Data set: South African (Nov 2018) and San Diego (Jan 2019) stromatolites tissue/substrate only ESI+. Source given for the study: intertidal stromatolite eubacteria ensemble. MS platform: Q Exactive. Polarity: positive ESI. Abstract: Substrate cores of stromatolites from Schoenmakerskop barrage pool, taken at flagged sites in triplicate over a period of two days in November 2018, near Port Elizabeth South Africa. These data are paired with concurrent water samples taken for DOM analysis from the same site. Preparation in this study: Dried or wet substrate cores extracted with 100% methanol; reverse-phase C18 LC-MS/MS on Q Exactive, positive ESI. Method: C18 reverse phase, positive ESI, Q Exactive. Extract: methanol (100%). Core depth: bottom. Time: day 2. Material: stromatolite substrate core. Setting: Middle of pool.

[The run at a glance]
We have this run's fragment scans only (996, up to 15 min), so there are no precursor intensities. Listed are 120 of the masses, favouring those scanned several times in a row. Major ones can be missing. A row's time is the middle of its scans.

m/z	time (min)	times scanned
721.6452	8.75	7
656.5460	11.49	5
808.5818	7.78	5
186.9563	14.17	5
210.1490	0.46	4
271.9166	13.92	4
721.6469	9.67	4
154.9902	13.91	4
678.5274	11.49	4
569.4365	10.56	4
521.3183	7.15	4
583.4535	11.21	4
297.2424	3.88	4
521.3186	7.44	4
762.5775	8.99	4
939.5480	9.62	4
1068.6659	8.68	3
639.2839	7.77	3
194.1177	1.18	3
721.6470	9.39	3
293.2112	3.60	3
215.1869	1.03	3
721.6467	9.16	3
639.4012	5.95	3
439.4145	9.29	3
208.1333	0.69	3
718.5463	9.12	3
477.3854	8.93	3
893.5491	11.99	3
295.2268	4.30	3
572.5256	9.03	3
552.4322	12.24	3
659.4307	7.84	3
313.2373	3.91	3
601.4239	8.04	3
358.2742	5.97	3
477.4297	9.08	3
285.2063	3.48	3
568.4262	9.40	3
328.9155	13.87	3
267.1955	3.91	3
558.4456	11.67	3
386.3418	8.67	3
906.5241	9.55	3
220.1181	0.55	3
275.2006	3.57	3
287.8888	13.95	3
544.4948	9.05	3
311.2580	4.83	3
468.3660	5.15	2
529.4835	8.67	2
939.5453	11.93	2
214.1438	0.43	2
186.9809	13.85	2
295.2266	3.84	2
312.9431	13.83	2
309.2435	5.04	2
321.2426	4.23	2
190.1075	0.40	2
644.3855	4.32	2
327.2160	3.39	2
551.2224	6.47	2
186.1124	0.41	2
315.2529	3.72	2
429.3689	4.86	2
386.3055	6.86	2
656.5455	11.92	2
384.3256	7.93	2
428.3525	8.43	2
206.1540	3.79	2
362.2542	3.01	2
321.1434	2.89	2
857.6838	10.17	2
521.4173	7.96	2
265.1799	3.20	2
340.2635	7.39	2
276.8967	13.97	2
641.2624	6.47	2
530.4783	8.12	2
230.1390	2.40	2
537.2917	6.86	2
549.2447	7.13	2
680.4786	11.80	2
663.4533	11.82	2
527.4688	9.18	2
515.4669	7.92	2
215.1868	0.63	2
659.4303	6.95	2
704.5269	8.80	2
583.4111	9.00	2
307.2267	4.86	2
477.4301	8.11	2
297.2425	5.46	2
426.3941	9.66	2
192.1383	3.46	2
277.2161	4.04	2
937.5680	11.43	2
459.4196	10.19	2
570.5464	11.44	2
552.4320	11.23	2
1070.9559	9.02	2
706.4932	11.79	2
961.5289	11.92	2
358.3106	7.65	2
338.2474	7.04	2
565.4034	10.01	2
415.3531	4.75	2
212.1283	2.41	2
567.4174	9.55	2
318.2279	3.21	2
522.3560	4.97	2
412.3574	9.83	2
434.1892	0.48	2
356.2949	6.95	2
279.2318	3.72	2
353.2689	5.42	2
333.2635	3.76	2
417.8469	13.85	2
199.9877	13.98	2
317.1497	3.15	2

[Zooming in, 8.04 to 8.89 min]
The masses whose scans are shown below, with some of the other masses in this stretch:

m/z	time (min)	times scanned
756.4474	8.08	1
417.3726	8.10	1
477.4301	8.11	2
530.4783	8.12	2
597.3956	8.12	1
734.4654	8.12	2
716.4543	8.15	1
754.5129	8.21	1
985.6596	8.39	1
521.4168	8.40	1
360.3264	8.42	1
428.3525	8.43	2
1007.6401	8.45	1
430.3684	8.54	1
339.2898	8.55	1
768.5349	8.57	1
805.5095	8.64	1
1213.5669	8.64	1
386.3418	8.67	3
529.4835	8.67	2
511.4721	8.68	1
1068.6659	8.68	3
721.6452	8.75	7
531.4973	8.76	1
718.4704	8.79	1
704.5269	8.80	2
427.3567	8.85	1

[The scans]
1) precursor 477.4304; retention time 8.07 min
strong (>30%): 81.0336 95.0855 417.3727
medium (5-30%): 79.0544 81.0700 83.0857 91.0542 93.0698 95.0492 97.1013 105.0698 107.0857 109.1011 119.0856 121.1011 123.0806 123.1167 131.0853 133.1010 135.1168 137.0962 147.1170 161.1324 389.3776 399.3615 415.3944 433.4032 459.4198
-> C31H57O3+; most likely C31H56O3 as [M+H]+. No structure assigned. Confidence 0.77.
Assigned peaks: 459.4198 C31H55O2+ (H2O lost); 433.4032 C29H53O2+ (C2H4O lost); 417.3727 C28H49O2+ (C3H8O lost); 415.3944 C29H51O+ (C2H6O2 lost); 399.3615 C28H47O+; 389.3776 C27H49O+ (C4H8O2 lost); 161.1324 C12H17+; 147.1170 C11H15+; 137.0962 C9H13O+; 135.1168 C10H15+; 133.1010 C10H13+; 131.0853 C10H11+; 123.1167 C9H15+; 123.0806 C8H11O+; 121.1011 C9H13+; 119.0856 C9H11+; 109.1011 C8H13+; 107.0857 C8H11+; 105.0698 C8H9+; 97.1013 C7H13+; 95.0855 C7H11+; 95.0492 C6H7O+; 93.0698 C7H9+; 91.0542 C7H7+; 83.0857 C6H11+; 81.0700 C6H9+; 81.0336 C5H5O+; 79.0544 C6H7+

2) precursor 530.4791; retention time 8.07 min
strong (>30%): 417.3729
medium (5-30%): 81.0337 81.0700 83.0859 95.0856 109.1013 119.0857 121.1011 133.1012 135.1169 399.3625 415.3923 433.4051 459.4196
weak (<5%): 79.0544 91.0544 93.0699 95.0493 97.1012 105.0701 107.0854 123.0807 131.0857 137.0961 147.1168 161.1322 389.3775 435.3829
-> C31H64NO5+; most likely C31H60O5 as [M+NH4]+. No structure assigned. Confidence 0.96.
Assigned peaks: 459.4196 C31H55O2+; 433.4051 C29H53O2+; 417.3729 C28H49O2+; 415.3923 C29H51O+; 399.3625 C28H47O+; 137.0961 C9H13O+; 135.1169 C10H15+; 133.1012 C10H13+; 121.1011 C9H13+; 119.0857 C9H11+; 109.1013 C8H13+; 97.1012 C7H13+; 95.0856 C7H11+; 95.0493 C6H7O+; 93.0699 C7H9+; 83.0859 C6H11+; 81.0700 C6H9+; 81.0337 C5H5O+

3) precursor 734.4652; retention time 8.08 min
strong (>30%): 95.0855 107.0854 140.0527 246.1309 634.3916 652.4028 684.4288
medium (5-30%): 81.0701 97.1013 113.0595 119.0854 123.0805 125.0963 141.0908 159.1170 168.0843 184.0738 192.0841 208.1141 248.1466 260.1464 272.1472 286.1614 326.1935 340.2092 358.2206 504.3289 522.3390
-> Low-mass fragments fit 159.1170 C12H15+, 141.0908 C8H13O2+, 125.0963 C8H13O+, 123.0805 C8H11O+, 119.0854 C9H11+, 113.0595 C6H9O2+, 107.0854 C8H11+, 97.1013 C7H13+, 95.0855 C7H11+, 81.0701 C6H9+.

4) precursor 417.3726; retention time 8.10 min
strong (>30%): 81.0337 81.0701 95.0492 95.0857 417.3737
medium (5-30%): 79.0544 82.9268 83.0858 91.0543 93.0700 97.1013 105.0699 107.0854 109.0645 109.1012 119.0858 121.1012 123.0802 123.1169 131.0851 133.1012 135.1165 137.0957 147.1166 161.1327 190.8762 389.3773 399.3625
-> Best ion formula, uncertain: C28H49O2+. Confidence 0.51.
Assigned peaks: 417.3737 precursor; 399.3625 C28H47O+ (H2O lost); 389.3773 C27H49O+ (CO lost); 161.1327 C12H17+; 147.1166 C11H15+; 137.0957 C9H13O+; 135.1165 C10H15+; 133.1012 C10H13+; 131.0851 C10H11+; 123.1169 C9H15+; 123.0802 C8H11O+; 121.1012 C9H13+; 119.0858 C9H11+; 109.1012 C8H13+; 109.0645 C7H9O+; 107.0854 C8H11+; 105.0699 C8H9+; 97.1013 C7H13+; 95.0857 C7H11+; 95.0492 C6H7O+; 93.0700 C7H9+; 91.0543 C7H7+; 83.0858 C6H11+; 81.0701 C6H9+; 81.0337 C5H5O+; 79.0544 C6H7+

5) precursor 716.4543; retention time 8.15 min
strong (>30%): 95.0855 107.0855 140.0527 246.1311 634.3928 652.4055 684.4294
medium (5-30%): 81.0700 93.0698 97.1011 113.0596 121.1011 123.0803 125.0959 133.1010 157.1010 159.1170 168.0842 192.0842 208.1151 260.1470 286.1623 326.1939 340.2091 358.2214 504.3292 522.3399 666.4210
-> Losses from the precursor: CH4O to 684.4294. Low-mass fragments fit 159.1170 C12H15+, 157.1010 C12H13+, 133.1010 C10H13+, 125.0959 C8H13O+, 123.0803 C8H11O+, 121.1011 C9H13+, 113.0596 C6H9O2+, 107.0855 C8H11+, 97.1011 C7H13+, 95.0855 C7H11+, 93.0698 C7H9+, 81.0700 C6H9+.

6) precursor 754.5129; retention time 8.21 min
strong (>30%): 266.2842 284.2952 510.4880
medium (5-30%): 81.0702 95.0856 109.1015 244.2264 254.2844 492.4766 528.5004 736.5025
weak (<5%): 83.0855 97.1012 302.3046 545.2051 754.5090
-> Losses from the precursor: H2O to 736.5025. Low-mass fragments fit 109.1015 C8H13+, 95.0856 C7H11+, 81.0702 C6H9+. Ranked ion formulas (unconfirmed): C40H73N3O8P+ 0.09.

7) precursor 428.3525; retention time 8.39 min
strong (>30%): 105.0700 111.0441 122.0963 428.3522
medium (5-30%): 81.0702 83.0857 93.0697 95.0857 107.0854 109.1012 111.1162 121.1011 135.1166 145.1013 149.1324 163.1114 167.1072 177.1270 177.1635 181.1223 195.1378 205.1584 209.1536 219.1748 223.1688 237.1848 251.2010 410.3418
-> C28H46NO2+; most likely C28H45NO2 as [M+H]+. No structure assigned. Confidence 0.78.
Assigned peaks: 428.3522 precursor; 410.3418 C28H44NO+ (H2O lost); 251.2010 C16H27O2+ (C12H19N lost); 237.1848 C15H25O2+ (C13H21N lost); 223.1688 C14H23O2+; 219.1748 C15H23O+; 209.1536 C13H21O2+; 205.1584 C14H21O+; 195.1378 C12H19O2+; 181.1223 C11H17O2+; 177.1635 C13H21+; 177.1270 C12H17O+; 167.1072 C10H15O2+; 163.1114 C11H15O+; 149.1324 C11H17+; 145.1013 C11H13+; 135.1166 C10H15+; 122.0963 C8H12N+; 121.1011 C9H13+; 111.1162 C8H15+; 111.0441 C6H7O2+; 109.1012 C8H13+; 107.0854 C8H11+; 105.0700 C8H9+; 95.0857 C7H11+; 93.0697 C7H9+; 83.0857 C6H11+; 81.0702 C6H9+

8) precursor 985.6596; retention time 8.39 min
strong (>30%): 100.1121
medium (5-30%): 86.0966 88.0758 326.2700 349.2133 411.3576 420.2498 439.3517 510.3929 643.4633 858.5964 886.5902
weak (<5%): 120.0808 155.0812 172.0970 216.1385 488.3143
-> [M+H]+ of C53H88N6O11; a weak lead is CCCCCCCCCCC1OC(=O)C(CC(C)C)N(C)C(=O)C(C(C)C)NC(=O)C(Cc2ccccc2)NC(=O)C(C(C)CC)OC(=O)C(C(C)OC)NC(=O)C(C)NC(=O)C(CC(C)C)NC1=O or something close to it. Confidence 0.51. Class: Peptidomimetics.
Chance of each structure for C53H88N6O11 [M+H]+: CCCCCCCCCCC1OC(=O)C(CC(C)C)N(C)C(=O)C(C(C)C)NC(=O)C(Cc2ccccc2)NC(=O)C(C(C)CC)OC(=O)C(C(C)OC)NC(=O)C(C)NC(=O)C(CC(C)C)NC1=O (0.19); something else (0.81)
Assigned peaks: 886.5902 C48H80N5O10+ (C5H9NO lost); 643.4633 C33H63N4O8+; 420.2498 C22H34N3O5+; 411.3576 C24H47N2O3+; 326.2700 C19H36NO3+; 120.0808 C8H10N+; 100.1121 C6H14N+; 88.0758 C4H10NO+; 86.0966 C5H12N+

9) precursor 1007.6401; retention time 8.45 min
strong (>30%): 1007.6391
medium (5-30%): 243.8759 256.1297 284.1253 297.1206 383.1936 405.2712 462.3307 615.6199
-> Comes out with scan 8, and the two masses fit one molecule, C53H88N6O11, as [M+H]+ there and [M+Na]+ here. So this ion is probably C53H88N6NaO11+.
Assigned peaks: 1007.6391 precursor; 615.6199 C41H79N2O+; 462.3307 C24H45N3NaO4+; 297.1206 C15H18N2NaO3+; 284.1253 C15H19NNaO3+; 256.1297 C11H18N3O4+

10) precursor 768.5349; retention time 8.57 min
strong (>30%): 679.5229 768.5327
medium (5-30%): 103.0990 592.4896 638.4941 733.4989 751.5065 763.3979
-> Losses from the precursor: NH3 to 751.5065, H2O + NH3 to 733.4989.

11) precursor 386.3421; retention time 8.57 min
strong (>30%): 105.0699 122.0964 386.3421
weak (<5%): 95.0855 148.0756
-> Tentatively the lipid FA 18:1 amide of phenethylamine (C26H43NO, [M+H]+). Confidence 0.54.
Assigned peaks: 386.3421 precursor; 122.0964 C8H12N+; 105.0699 C8H9+

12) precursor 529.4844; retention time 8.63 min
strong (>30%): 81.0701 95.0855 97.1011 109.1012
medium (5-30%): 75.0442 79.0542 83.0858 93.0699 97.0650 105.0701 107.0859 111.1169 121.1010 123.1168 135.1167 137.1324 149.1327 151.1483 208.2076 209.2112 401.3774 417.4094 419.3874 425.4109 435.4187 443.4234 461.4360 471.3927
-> C32H65O5+; most likely C32H64O5 as [M+H]+. No structure assigned. Confidence 0.90.
Assigned peaks: 461.4360 C31H57O2+; 443.4234 C31H55O+; 435.4187 C29H55O2+; 417.4094 C29H53O+; 151.1483 C11H19+; 149.1327 C11H17+; 137.1324 C10H17+; 135.1167 C10H15+; 123.1168 C9H15+; 121.1010 C9H13+; 111.1169 C8H15+; 109.1012 C8H13+; 107.0859 C8H11+; 105.0701 C8H9+; 97.1011 C7H13+; 97.0650 C6H9O+; 95.0855 C7H11+; 93.0699 C7H9+; 83.0858 C6H11+; 81.0701 C6H9+; 79.0542 C6H7+; 75.0442 C3H7O2+

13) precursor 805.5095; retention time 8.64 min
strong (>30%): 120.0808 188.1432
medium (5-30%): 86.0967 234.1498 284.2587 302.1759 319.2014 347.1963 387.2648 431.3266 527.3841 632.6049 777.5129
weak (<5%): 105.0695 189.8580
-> Best ion formula, uncertain: C46H69N4O8+. Confidence 0.64.
Assigned peaks: 527.3841 C32H51N2O4+; 431.3266 C26H43N2O3+; 387.2648 C23H35N2O3+; 347.1963 C19H27N2O4+; 319.2014 C18H27N2O3+; 302.1759 C18H24NO3+; 284.2587 C17H34NO2+; 188.1432 C13H18N+; 120.0808 C8H10N+; 105.0695 C8H9+; 86.0967 C5H12N+

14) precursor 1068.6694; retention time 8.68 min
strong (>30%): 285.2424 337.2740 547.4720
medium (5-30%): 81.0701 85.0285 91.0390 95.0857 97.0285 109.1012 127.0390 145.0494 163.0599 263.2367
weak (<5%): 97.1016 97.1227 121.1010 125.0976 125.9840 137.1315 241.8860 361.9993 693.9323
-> Low-mass fragments fit 163.0599 C6H11O5+, 145.0494 C6H9O4+, 127.0390 C6H7O3+, 109.1012 C8H13+, 97.0285 C5H5O2+, 95.0857 C7H11+, 91.0390 C3H7O3+, 85.0285 C4H5O2+, 81.0701 C6H9+. Often a marker: 163.0599 (hexose oxonium); isomers are possible.

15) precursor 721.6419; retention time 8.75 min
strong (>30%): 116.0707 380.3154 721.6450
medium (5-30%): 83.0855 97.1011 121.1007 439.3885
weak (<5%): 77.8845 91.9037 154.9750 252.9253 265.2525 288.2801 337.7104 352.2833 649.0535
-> Low-mass fragments fit 121.1007 C9H13+, 116.0707 C5H10NO2+, 97.1011 C7H13+, 83.0855 C6H11+.

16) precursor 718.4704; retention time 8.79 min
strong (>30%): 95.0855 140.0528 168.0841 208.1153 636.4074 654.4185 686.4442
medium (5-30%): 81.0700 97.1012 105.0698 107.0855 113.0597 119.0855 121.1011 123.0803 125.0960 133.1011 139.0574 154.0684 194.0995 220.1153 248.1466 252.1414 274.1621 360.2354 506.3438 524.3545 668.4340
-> Losses from the precursor: CH4O to 686.4442. Low-mass fragments fit 133.1011 C10H13+, 125.0960 C8H13O+, 123.0803 C8H11O+, 121.1011 C9H13+, 119.0855 C9H11+, 113.0597 C6H9O2+, 107.0855 C8H11+, 105.0698 C8H9+, 97.1012 C7H13+, 95.0855 C7H11+, 81.0700 C6H9+.

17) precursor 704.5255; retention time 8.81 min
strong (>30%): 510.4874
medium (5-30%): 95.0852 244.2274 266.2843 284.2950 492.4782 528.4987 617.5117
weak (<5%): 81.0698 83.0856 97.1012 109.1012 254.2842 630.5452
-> Ranked ion formulas (unconfirmed): C45H70NO5+ 0.68. Under C45H70NO5+: fragment formulas: 492.4782 C32H62NO2+, 284.2950 C18H38NO+, 266.2843 C18H36N+, 254.2842 C17H36N+, 244.2274 C14H30NO2+, 97.1012 C7H13+, 95.0852 C7H11+, 81.0698 C6H9+.

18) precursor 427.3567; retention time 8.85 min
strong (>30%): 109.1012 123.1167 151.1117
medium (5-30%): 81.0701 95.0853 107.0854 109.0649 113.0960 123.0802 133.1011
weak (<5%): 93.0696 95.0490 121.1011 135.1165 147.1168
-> The ion is C29H47O2+. Confidence 0.99.
Assigned peaks: 151.1117 C10H15O+; 135.1165 C10H15+; 133.1011 C10H13+; 123.1167 C9H15+; 123.0802 C8H11O+; 121.1011 C9H13+; 113.0960 C7H13O+; 109.1012 C8H13+; 109.0649 C7H9O+; 107.0854 C8H11+; 95.0853 C7H11+; 95.0490 C6H7O+; 81.0701 C6H9+

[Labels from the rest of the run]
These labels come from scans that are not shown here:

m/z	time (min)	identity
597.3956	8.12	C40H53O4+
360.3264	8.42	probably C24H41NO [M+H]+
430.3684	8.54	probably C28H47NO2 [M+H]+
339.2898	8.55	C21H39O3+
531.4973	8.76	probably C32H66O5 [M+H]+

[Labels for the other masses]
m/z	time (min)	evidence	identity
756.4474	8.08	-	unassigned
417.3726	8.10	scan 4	tentatively C28H49O2+
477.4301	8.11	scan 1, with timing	probably [M+H-2H2O]+ of the molecule that gives 530.4783 (C31H60O5)
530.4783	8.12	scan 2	probably C31H60O5 [M+NH4]+
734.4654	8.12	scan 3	unassigned
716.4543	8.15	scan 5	unassigned
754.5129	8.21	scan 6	unassigned
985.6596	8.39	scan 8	tentatively CCCCCCCCCCC1OC(=O)C(CC(C)C)N(C)C(=O)C(C(C)C)NC(=O)C(Cc2ccccc2)NC(=O)C(C(C)CC)OC(=O)C(C(C)OC)NC(=O)C(C)NC(=O)C(CC(C)C)NC1=O or an isomer, C53H88N6O11 [M+H]+
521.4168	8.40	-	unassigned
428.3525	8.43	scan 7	probably C28H45NO2 [M+H]+
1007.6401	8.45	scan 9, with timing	probably [M+Na]+ of the molecule that gives 985.6596 (C53H88N6O11)
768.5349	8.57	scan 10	unassigned
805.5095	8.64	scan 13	tentatively C46H69N4O8+
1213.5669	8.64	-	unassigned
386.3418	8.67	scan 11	tentatively FA 18:1 amide of phenethylamine, C26H43NO [M+H]+
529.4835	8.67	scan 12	probably C32H64O5 [M+H]+
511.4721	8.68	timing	probably [M+H-H2O]+ of the molecule that gives 529.4835 (C32H64O5)
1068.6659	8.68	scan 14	unassigned
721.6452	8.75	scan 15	unassigned
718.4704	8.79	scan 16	unassigned
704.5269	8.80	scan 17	unassigned
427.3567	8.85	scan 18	C29H47O2+

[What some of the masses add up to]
- At 8.12 min, 2 masses probably come from one molecule, C31H60O5: 530.4783 [M+NH4]+ and 477.4301 [M+H-2H2O]+.
- At 8.39 min, 2 masses probably come from one molecule, tentatively CCCCCCCCCCC1OC(=O)C(CC(C)C)N(C)C(=O)C(C(C)C)NC(=O)C(Cc2ccccc2)NC(=O)C(C(C)CC)OC(=O)C(C(C)OC)NC(=O)C(C)NC(=O)C(CC(C)C)NC1=O or an isomer (C53H88N6O11): 985.6596 [M+H]+ and 1007.6401 [M+Na]+.
- At 8.67 min, 2 masses probably come from one molecule, C32H64O5: 529.4835 [M+H]+ and 511.4721 [M+H-H2O]+.